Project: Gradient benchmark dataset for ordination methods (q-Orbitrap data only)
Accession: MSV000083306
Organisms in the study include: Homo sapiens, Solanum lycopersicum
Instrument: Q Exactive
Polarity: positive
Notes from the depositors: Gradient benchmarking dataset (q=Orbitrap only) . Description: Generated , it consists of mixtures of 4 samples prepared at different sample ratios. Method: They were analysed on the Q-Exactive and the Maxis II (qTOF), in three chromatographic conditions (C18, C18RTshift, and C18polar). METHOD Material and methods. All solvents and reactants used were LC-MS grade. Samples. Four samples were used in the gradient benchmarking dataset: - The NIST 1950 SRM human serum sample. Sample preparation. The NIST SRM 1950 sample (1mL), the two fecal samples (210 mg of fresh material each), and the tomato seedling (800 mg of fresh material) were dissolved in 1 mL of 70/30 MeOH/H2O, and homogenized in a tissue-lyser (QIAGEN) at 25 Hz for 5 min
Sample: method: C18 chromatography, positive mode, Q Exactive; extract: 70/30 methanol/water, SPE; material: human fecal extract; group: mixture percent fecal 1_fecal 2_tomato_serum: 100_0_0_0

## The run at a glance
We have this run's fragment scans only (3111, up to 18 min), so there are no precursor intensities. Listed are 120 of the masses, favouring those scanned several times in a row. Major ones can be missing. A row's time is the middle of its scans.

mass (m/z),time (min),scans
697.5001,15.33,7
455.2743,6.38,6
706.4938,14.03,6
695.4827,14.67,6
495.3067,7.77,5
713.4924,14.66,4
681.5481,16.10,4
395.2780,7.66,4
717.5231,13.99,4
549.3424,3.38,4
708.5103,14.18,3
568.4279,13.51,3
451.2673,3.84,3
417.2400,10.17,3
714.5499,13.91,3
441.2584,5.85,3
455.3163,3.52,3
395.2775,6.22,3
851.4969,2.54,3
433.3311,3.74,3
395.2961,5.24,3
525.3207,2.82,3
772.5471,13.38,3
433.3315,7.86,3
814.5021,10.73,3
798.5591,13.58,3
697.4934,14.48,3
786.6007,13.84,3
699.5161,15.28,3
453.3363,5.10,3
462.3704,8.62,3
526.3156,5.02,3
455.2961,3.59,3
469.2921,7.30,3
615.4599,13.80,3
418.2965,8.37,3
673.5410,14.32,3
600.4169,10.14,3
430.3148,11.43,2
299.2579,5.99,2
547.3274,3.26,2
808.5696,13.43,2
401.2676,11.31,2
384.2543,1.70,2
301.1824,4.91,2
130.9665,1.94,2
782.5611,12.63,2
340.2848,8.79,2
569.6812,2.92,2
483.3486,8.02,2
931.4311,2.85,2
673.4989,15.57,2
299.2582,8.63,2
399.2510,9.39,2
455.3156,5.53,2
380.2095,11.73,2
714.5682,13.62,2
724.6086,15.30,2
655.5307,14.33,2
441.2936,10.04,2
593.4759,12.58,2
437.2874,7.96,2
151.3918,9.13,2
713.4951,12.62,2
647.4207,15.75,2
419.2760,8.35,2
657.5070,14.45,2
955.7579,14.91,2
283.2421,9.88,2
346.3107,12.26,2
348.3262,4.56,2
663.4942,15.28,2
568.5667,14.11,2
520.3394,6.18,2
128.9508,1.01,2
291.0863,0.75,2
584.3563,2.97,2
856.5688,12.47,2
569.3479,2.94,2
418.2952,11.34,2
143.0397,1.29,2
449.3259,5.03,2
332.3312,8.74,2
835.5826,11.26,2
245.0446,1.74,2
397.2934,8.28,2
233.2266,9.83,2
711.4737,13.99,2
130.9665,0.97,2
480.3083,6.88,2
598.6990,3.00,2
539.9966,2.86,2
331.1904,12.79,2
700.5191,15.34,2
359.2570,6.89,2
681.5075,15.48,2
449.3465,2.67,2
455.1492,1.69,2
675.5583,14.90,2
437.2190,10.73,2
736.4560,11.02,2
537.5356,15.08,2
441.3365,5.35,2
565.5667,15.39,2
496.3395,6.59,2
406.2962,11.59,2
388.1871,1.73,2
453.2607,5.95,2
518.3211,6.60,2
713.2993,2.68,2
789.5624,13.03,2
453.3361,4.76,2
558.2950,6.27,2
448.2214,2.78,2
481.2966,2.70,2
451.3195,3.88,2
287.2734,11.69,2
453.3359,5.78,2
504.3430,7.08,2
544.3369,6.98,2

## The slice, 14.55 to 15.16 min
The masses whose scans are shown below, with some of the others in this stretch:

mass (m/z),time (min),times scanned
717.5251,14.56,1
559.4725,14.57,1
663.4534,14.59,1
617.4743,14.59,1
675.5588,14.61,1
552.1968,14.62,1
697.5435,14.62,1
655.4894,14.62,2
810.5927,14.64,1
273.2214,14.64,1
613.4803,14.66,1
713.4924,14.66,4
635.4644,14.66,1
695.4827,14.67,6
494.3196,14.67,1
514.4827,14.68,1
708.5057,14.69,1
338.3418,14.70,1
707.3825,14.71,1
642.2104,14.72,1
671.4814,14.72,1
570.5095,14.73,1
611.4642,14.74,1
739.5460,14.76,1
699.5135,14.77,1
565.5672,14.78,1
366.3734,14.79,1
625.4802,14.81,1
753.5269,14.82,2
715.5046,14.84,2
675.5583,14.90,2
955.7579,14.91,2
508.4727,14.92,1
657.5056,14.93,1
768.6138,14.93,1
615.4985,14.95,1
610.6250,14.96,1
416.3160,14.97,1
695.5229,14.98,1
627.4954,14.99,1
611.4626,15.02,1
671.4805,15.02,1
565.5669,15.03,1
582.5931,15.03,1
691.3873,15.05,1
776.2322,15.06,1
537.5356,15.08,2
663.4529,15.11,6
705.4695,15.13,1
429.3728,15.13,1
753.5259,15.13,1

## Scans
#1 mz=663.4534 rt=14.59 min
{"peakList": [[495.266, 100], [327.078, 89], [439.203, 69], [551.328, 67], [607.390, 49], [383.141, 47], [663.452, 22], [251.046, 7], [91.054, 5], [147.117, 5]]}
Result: Mass differences fit C4H8 to 607.390. Ranked ion formulas (unconfirmed): C42H64O4P+ 0.71. If right, neutral C42H63O4P, [M+H]+. If C42H64O4P+: fragments: 607.390 C38H56O4P+, 551.328 C34H48O4P+, 495.266 C30H40O4P+, 439.203 C26H32O4P+, 383.141 C22H24O4P+, 327.078 C18H16O4P+, 251.046 C12H12O4P+, 147.117 C11H15+, 91.054 C7H7+. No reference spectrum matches.

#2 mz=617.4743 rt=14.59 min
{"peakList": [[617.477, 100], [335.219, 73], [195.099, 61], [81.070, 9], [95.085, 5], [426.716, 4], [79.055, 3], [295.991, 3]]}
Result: By mass alone: 95.085 C7H11+, 81.070 C6H9+. Ranked ion formulas (unconfirmed): C36H66NaO6+ 0.08. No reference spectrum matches.

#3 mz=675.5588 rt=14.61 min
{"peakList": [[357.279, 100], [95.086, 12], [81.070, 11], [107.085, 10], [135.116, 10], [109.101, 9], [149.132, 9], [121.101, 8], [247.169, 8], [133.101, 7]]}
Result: Ion C42H75O6+, likely [M+H]+ of C42H74O6; structure open.
Candidates for C42H74O6 [M+H]+, with the chance of each: 0.08 CCCCCCC(O)CCCCCCCCCCC(=O)OC1CCC2(C)C(CCC3C2CC(O)C2(C)C(C(C)CCC(=O)O)CCC32)C1 (in silico); 0.06 CCCCCCC(O)CCCCCCCCCCC(=O)OC1CCC2(C)C(C1)CC(O)C1C2CCC2(C)C(C(C)CCC(=O)O)CCC12 (in silico); 0.86 other
Peaks: m/z 81.070 C6H9+; m/z 95.086 C7H11+; m/z 107.085 C8H11+; m/z 109.101 C8H13+; m/z 149.132 C11H17+; m/z 247.169 C16H23O2+; m/z 357.279 C24H37O2+

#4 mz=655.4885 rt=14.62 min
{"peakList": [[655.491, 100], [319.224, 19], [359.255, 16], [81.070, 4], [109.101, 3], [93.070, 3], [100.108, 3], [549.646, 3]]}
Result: By mass alone: 109.101 C8H13+, 93.070 C7H9+, 81.070 C6H9+. Formula: undetermined. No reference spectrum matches.

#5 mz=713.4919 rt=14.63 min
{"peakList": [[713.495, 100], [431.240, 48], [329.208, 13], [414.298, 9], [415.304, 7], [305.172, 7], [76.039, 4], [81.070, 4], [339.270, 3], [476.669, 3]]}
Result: By mass alone: 81.070 C6H9+, 76.039 C2H6NO2+. Formula: undetermined. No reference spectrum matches.

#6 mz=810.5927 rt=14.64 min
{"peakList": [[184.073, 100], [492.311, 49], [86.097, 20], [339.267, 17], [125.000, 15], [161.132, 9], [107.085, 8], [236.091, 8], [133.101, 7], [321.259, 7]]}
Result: By mass alone: 161.132 C12H17+, 107.085 C8H11+, 86.097 C5H12N+. Formula: undetermined. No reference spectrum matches.

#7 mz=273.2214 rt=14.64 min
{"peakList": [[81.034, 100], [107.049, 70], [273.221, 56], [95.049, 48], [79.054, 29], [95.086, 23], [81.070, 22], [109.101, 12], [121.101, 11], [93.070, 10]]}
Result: Ion formula C19H29O+; adduct and structure open.
Peaks: m/z 79.054 C6H7+; m/z 81.034 C5H5O+; m/z 81.070 C6H9+; m/z 93.070 C7H9+; m/z 95.049 C6H7O+; m/z 95.086 C7H11+; m/z 107.049 C7H7O+; m/z 109.101 C8H13+; m/z 273.221 precursor

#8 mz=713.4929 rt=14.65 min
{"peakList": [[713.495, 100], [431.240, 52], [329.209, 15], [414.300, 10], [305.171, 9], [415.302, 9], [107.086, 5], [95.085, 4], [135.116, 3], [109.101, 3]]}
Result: By mass alone: 109.101 C8H13+, 107.086 C8H11+, 95.085 C7H11+. Formula: undetermined. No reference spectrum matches.

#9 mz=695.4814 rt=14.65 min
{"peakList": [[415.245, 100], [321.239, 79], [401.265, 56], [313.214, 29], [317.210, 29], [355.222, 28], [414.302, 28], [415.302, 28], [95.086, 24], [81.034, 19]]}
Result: By mass alone: 95.086 C7H11+, 81.034 C5H5O+. Formula: undetermined. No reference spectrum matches.

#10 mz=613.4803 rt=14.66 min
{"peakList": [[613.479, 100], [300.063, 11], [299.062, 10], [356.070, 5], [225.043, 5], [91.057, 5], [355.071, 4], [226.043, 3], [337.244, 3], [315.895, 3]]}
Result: Likely siloxane background ion.

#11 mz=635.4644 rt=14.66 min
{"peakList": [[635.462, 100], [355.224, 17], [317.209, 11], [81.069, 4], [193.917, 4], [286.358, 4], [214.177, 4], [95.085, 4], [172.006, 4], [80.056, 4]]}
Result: By mass alone: 95.085 C7H11+, 81.069 C6H9+. Formula: undetermined. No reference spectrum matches.

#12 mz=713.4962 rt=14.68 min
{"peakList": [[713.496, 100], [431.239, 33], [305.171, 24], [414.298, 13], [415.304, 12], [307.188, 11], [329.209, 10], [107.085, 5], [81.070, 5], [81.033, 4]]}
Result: By mass alone: 107.085 C8H11+, 81.070 C6H9+, 81.033 C5H5O+. Formula: undetermined. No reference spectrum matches.

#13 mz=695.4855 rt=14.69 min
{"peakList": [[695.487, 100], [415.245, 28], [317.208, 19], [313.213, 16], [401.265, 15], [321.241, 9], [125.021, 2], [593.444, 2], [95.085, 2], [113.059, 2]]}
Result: By mass alone: 113.059 C6H9O2+, 95.085 C7H11+. Formula: undetermined. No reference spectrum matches.

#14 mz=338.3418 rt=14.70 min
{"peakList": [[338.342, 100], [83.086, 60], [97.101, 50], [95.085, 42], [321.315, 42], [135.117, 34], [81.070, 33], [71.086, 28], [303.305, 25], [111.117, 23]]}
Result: Ion C22H44NO+, likely [M+H]+ of C22H43NO; structure open.
Peaks: m/z 71.086 C5H11+; m/z 81.070 C6H9+; m/z 83.086 C6H11+; m/z 95.085 C7H11+; m/z 97.101 C7H13+; m/z 111.117 C8H15+; m/z 303.305 C22H39+ (loss of H2O + NH3); m/z 321.315 C22H41O+ (loss of NH3); m/z 338.342 precursor

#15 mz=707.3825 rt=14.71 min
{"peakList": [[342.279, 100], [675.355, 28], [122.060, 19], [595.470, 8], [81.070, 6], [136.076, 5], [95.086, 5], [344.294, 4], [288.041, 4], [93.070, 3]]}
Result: Mass differences fit CH4O to 675.355. By mass alone: 136.076 C8H10NO+, 122.060 C7H8NO+, 95.086 C7H11+, 81.070 C6H9+. Formula: undetermined. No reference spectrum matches.

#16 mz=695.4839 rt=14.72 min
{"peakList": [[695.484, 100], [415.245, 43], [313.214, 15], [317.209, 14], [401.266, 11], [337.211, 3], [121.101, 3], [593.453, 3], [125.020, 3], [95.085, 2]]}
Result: By mass alone: 95.085 C7H11+. Formula: undetermined. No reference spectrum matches.

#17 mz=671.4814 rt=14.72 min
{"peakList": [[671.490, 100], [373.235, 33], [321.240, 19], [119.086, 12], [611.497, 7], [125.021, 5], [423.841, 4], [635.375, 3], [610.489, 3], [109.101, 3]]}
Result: By mass alone: 119.086 C9H11+, 109.101 C8H13+. Formula: undetermined. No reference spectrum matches.

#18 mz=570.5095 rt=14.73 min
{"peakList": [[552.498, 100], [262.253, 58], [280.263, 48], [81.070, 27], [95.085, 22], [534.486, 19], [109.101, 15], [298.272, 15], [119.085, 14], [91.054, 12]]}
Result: Ion C34H68NO5+, likely [M+H]+ of C34H67NO5; structure open.
Peaks: m/z 81.070 C6H9+; m/z 91.054 C7H7+; m/z 95.085 C7H11+; m/z 109.101 C8H13+; m/z 119.085 C9H11+; m/z 262.253 C18H32N+; m/z 280.263 C18H34NO+; m/z 534.486 C34H64NO3+ (loss of 2 H2O); m/z 552.498 C34H66NO4+ (loss of H2O)

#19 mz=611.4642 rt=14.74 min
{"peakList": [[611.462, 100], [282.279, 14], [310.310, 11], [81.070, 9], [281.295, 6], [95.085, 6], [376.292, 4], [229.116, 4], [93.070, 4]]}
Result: Ion formula C37H64NaO5+; adduct and structure open. Another ion of the same compound would help confirm this.

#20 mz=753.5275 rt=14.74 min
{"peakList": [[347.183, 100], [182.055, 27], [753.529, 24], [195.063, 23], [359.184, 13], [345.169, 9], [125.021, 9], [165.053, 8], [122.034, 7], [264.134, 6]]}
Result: Ranked ion formulas (unconfirmed): C44H74NaO8+ 0.45. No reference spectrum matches.

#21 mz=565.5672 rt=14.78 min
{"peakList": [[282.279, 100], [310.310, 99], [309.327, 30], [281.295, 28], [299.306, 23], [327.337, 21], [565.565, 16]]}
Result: [M+H]+ of C36H72N2O2; probably N-[2-(hexadecanoylamino)ethyl]octadecanamide, CCCCCCCCCCCCCCCCCC(=O)NCCNC(=O)CCCCCCCCCCCCCCC or a near isomer.
Peaks: m/z 281.295 C18H37N2+; m/z 282.279 C18H36NO+; m/z 299.306 C18H39N2O+; m/z 309.327 C20H41N2+; m/z 310.310 C20H40NO+; m/z 327.337 C20H43N2O+; m/z 565.565 precursor

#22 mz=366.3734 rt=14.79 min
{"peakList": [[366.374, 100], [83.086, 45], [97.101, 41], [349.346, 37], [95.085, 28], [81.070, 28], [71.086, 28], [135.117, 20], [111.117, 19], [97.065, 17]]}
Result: Ion C24H48NO+, likely [M+H]+ of C24H47NO; structure open. Likely class: Fatty Acyls.
Peaks: m/z 71.086 C5H11+; m/z 81.070 C6H9+; m/z 83.086 C6H11+; m/z 95.085 C7H11+; m/z 97.065 C6H9O+; m/z 97.101 C7H13+; m/z 111.117 C8H15+; m/z 349.346 C24H45O+ (loss of NH3); m/z 366.374 precursor

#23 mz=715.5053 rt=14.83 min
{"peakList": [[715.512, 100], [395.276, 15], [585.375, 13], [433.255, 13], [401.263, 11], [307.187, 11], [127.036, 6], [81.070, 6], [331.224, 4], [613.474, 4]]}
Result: By mass alone: 81.070 C6H9+. Formula: undetermined. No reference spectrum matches.

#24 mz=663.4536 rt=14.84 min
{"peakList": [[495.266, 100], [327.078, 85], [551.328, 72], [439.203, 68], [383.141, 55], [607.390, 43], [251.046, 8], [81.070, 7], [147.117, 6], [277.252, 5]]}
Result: Mass differences fit C4H8 to 607.390. Ranked ion formulas (unconfirmed): C42H64O4P+ 0.68. If right, neutral C42H63O4P, [M+H]+. If C42H64O4P+: peaks explained: 607.390 C38H56O4P+, 551.328 C34H48O4P+, 495.266 C30H40O4P+, 439.203 C26H32O4P+, 383.141 C22H24O4P+, 327.078 C18H16O4P+, 277.252 C19H33O+, 251.046 C12H12O4P+, 147.117 C11H15+, 81.070 C6H9+. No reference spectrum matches.

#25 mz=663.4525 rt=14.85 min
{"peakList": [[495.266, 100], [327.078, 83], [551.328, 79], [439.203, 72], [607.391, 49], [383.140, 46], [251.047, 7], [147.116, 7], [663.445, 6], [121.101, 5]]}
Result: By mass alone: 147.116 C11H15+. Ranked ion formulas (unconfirmed): C42H64O4P+ 0.22. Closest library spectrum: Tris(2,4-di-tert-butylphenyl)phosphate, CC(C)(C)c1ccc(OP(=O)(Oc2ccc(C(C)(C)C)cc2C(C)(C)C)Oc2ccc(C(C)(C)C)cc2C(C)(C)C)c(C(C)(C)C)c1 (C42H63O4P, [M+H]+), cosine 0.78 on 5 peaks; too weak to name it.

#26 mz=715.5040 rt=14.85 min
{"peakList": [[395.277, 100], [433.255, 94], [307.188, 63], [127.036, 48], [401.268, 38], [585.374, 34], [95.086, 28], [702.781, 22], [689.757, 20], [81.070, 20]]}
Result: By mass alone: 95.086 C7H11+, 81.070 C6H9+. Ranked ion formulas (unconfirmed): C41H73NaO6P+ 0.11. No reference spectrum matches.

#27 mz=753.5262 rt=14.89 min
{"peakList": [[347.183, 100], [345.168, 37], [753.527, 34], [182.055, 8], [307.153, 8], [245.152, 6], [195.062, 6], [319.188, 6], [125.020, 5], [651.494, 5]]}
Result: Ranked ion formulas (unconfirmed): C44H74NaO8+ 0.14. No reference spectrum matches.

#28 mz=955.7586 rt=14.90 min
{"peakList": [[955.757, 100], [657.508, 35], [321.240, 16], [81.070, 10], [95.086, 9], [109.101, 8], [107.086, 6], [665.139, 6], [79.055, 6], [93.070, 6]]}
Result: Ion formula probably C57H104NaO9+.
Peaks: m/z 79.055 C6H7+; m/z 81.070 C6H9+; m/z 93.070 C7H9+; m/z 95.086 C7H11+; m/z 107.086 C8H11+; m/z 109.101 C8H13+; m/z 321.240 C18H34NaO3+; m/z 955.757 precursor

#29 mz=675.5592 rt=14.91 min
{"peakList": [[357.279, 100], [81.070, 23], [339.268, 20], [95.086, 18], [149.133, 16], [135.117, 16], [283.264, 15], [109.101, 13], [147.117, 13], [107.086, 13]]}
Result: Ion formula probably C42H75O6+.
Peaks: m/z 81.070 C6H9+; m/z 95.086 C7H11+; m/z 107.086 C8H11+; m/z 109.101 C8H13+; m/z 147.117 C11H15+; m/z 149.133 C11H17+; m/z 283.264 C18H35O2+; m/z 339.268 C24H35O+; m/z 357.279 C24H37O2+

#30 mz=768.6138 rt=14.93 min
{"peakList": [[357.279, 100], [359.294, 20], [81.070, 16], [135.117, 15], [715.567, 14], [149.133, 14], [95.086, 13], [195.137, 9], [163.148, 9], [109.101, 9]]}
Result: [M+NH4]+ of C48H78O6; a weak lead is CC(CCC(=O)O)C1CCC2C3CCC4CC(OC(=O)CCC(C)C5CCC6C7C(O)CC8CC(O)CCC8(C)C7CCC56C)CCC4(C)C3CCC12C or something close to it.
Candidates for C48H78O6 [M+NH4]+, with the chance of each: 0.06 CC(CCC(=O)O)C1CCC2C3CCC4CC(OC(=O)CCC(C)C5CCC6C7C(O)CC8CC(O)CCC8(C)C7CCC56C)CCC4(C)C3CCC12C; 0.05 CC(CCC(=O)O)C1CCC2C3CCC4CC(OC(=O)CCC(C)C5CCC6C7CC(O)C8CC(O)CCC8(C)C7CCC56C)CCC4(C)C3CCC12C; 0.04 CC(CCC(=O)OC1CCC2(C)C(C1)CC(O)C1C2CCC2(C)C(C(C)CCC(=O)O)CCC12)C1CCC2C3C(O)CC4CCCCC4(C)C3CCC12C; 0.85 other
Peaks: m/z 81.070 C6H9+; m/z 95.086 C7H11+; m/z 109.101 C8H13+; m/z 149.133 C11H17+; m/z 163.148 C12H19+; m/z 195.137 C12H19O2+; m/z 357.279 C24H37O2+; m/z 359.294 C24H39O2+; m/z 715.567 C48H75O4+ (loss of 2 H2O + NH3)

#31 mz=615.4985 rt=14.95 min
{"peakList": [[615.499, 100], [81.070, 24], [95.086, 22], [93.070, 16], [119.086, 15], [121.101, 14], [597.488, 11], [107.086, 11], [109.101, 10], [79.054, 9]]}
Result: Ion C39H67O5+, likely [M+H]+ of C39H66O5; structure open. Likely class: Glycerolipids.
Peaks: m/z 79.054 C6H7+; m/z 81.070 C6H9+; m/z 93.070 C7H9+; m/z 95.086 C7H11+; m/z 107.086 C8H11+; m/z 109.101 C8H13+; m/z 119.086 C9H11+; m/z 597.488 C39H65O4+ (loss of H2O); m/z 615.499 precursor

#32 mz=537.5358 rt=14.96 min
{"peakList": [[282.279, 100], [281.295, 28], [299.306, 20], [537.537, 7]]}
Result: [M+H]+ of C34H68N2O2; probably N-[2-(hexadecanoylamino)ethyl]hexadecanamide, CCCCCCCCCCCCCCCC(=O)NCCNC(=O)CCCCCCCCCCCCCCC or a near isomer. Likely class: Fatty Acyls.
Peaks: m/z 281.295 C18H37N2+; m/z 282.279 C18H36NO+; m/z 299.306 C18H39N2O+; m/z 537.537 precursor

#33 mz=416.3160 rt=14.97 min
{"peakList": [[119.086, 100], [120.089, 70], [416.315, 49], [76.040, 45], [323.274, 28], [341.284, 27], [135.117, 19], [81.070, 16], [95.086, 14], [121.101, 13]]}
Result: Glycolithocholic acid, CC(CCC(=O)NCC(=O)O)C1CCC2C3CCC4CC(O)CCC4(C)C3CCC12C or a close isomer (C26H43NO4, [M+H-H2O]+). Likely class: Steroids and steroid derivatives.
Candidates for C26H43NO4 [M+H-H2O]+, with the chance of each: 0.41 Glycolithocholic acid, CC(CCC(=O)NCC(=O)O)C1CCC2C3CCC4CC(O)CCC4(C)C3CCC12C; 0.59 other
Peaks: m/z 76.040 C2H6NO2+; m/z 81.070 C6H9+; m/z 95.086 C7H11+; m/z 119.086 C9H11+; m/z 323.274 C24H35+ (loss of C2H7NO3); m/z 341.284 C24H37O+ (loss of C2H5NO2); m/z 416.315 precursor

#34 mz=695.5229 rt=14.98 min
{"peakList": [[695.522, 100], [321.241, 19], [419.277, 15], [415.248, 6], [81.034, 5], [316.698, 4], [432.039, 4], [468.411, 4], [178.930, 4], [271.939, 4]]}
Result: Ion formula probably C42H72NaO6+. Another ion of the same compound would help confirm this.
Peaks: m/z 81.034 C5H5O+; m/z 321.241 C18H34NaO3+; m/z 415.248 C25H35O5+; m/z 419.277 C23H40NaO5+; m/z 695.522 precursor

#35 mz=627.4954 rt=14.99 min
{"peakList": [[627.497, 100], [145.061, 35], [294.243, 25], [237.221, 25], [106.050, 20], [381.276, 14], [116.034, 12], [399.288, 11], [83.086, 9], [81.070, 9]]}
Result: Ion C35H67N2O7+, likely [M+H]+ of C35H66N2O7; structure open. Likely class: Carboxylic acids and derivatives.
Candidates for C35H66N2O7 [M+H]+, with the chance of each: 0.09 NAGlySer 14:0/16:0, CCCCCCCCCCCCCC(=O)OC(CCCCCCCC)CCCCCCC(=O)NCC(=O)NC(CO)C(=O)O; 0.05 CC(C)CCCCCCCCCCC(=O)OC(CCCCCCCCCCC(C)C)CC(=O)NCC(=O)NC(CO)C(=O)O (in silico); 0.03 CCCCCCCCCCCCCC(=O)OC(CCCCCCCCCCCCC)CC(=O)NCC(=O)NC(CO)C(=O)O (in silico); 0.83 other
Peaks: m/z 81.070 C6H9+; m/z 83.086 C6H11+; m/z 106.050 C3H8NO3+; m/z 116.034 C4H6NO3+; m/z 145.061 C5H9N2O3+; m/z 237.221 C16H29O+; m/z 294.243 C18H32NO2+; m/z 381.276 C21H37N2O4+; m/z 627.497 precursor

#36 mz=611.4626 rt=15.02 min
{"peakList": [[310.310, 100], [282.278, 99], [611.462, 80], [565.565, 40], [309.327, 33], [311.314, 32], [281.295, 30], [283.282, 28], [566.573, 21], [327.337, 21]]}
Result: Ion formula probably C37H64NaO5+. Another ion of the same compound would help confirm this. Much of the strong signal is not assigned to this ion.

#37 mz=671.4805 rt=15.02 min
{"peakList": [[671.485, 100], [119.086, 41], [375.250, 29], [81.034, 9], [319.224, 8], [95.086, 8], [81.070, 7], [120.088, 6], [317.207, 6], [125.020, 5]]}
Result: By mass alone: 119.086 C9H11+, 95.086 C7H11+, 81.070 C6H9+, 81.034 C5H5O+. Ranked ion formulas (unconfirmed): C34H68N2NaO9+ 0.12. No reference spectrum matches.

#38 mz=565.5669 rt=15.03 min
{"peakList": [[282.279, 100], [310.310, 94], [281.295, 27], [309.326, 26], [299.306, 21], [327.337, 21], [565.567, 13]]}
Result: Ion formula C36H73N2O2+; adduct and structure open. Likely class: Fatty Acyls.
Peaks: m/z 281.295 C18H37N2+; m/z 282.279 C18H36NO+; m/z 299.306 C18H39N2O+; m/z 309.326 C20H41N2+; m/z 310.310 C20H40NO+; m/z 327.337 C20H43N2O+; m/z 565.567 precursor

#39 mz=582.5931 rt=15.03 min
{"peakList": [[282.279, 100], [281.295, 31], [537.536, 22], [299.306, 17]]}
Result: [M+NH4]+ of C36H72N2O2; a weak lead is N-[2-(hexadecanoylamino)ethyl]octadecanamide, CCCCCCCCCCCCCCCCCC(=O)NCCNC(=O)CCCCCCCCCCCCCCC or something close to it.
Candidates for C36H72N2O2 [M+NH4]+, with the chance of each: 0.46 N-[2-(hexadecanoylamino)ethyl]octadecanamide, CCCCCCCCCCCCCCCCCC(=O)NCCNC(=O)CCCCCCCCCCCCCCC; 0.54 other
Peaks: m/z 281.295 C18H37N2+; m/z 282.279 C18H36NO+; m/z 299.306 C18H39N2O+; m/z 537.536 C34H69N2O2+ (loss of C2H7N)

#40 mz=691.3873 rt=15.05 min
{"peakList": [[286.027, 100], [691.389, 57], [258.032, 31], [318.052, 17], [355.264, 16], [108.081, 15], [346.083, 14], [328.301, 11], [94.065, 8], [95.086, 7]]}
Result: By mass alone: 108.081 C7H10N+, 95.086 C7H11+, 94.065 C6H8N+. Formula: undetermined. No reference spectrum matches.

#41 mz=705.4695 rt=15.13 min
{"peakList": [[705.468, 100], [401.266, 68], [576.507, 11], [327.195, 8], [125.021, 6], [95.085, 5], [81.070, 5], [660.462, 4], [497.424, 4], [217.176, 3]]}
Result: By mass alone: 95.085 C7H11+, 81.070 C6H9+. Formula: undetermined. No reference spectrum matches.

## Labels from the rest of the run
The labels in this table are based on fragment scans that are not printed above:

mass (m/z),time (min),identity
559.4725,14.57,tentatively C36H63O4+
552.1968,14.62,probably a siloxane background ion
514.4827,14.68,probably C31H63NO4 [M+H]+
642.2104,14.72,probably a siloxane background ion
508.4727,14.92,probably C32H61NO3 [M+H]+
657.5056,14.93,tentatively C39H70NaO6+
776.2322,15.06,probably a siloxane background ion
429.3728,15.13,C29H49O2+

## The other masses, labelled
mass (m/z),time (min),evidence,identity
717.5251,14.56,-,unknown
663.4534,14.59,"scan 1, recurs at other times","unknown (perhaps background, or a peak's tail)"
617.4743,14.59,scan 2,unknown
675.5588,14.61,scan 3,probably C42H74O6 [M+H]+
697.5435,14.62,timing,probably [M+Na]+ of the molecule that gives 675.5588 (C42H74O6)
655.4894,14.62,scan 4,unknown
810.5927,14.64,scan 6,unknown
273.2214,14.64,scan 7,C19H29O+
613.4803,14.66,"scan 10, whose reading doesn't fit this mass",unknown
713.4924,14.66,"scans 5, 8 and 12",unknown
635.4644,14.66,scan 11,unknown
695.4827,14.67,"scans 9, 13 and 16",unknown
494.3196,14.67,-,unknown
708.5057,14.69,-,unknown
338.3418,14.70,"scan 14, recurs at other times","probably C22H43NO [M+H]+ (perhaps background, or a peak's tail)"
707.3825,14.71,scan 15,unknown
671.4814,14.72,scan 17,unknown
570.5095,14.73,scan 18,probably C34H67NO5 [M+H]+
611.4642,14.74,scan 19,probably C37H64NaO5+
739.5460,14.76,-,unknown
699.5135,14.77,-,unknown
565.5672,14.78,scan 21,"likely N-[2-(hexadecanoylamino)ethyl]octadecanamide or an isomer, C36H72N2O2 [M+H]+, usually a lab contaminant"
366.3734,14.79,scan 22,probably C24H47NO [M+H]+
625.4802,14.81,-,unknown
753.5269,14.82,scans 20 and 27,unknown
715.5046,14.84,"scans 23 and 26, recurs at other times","unknown (perhaps background, or a peak's tail)"
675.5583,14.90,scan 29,tentatively C42H75O6+
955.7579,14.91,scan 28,tentatively C57H104NaO9+
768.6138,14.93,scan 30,"tentatively CC(CCC(=O)O)C1CCC2C3CCC4CC(OC(=O)CCC(C)C5CCC6C7C(O)CC8CC(O)CCC8(C)C7CCC56C)CCC4(C)C3CCC12C or an isomer, C48H78O6 [M+NH4]+"
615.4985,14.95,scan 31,probably C39H66O5 [M+H]+
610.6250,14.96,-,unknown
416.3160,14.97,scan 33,"Glycolithocholic acid or an isomer, C26H43NO4 [M+H-H2O]+"
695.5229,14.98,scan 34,tentatively C42H72NaO6+
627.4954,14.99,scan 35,probably C35H66N2O7 [M+H]+
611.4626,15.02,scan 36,tentatively C37H64NaO5+ (the spectrum may be mixed)
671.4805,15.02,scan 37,unknown
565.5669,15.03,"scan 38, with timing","probably [M+H]+ of the molecule that gives 582.5931 (tentatively N-[2-(hexadecanoylamino)ethyl]octadecanamide or an isomer), usually a lab contaminant"
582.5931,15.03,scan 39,"tentatively N-[2-(hexadecanoylamino)ethyl]octadecanamide or an isomer, C36H72N2O2 [M+NH4]+, usually a lab contaminant"
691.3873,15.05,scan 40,unknown
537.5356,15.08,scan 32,"likely N-[2-(hexadecanoylamino)ethyl]hexadecanamide or an isomer, C34H68N2O2 [M+H]+, usually a lab contaminant"
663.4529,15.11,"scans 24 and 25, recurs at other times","unknown (perhaps background, or a peak's tail)"
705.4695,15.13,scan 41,unknown
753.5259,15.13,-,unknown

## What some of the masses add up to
- At 14.61 min, 2 masses probably come from one molecule, C42H74O6: 675.5588 [M+H]+ and 697.5435 [M+Na]+.
- At 15.03 min, 2 masses probably come from one molecule, tentatively N-[2-(hexadecanoylamino)ethyl]octadecanamide or an isomer (C36H72N2O2), usually a lab contaminant: 582.5931 [M+NH4]+ and 565.5669 [M+H]+.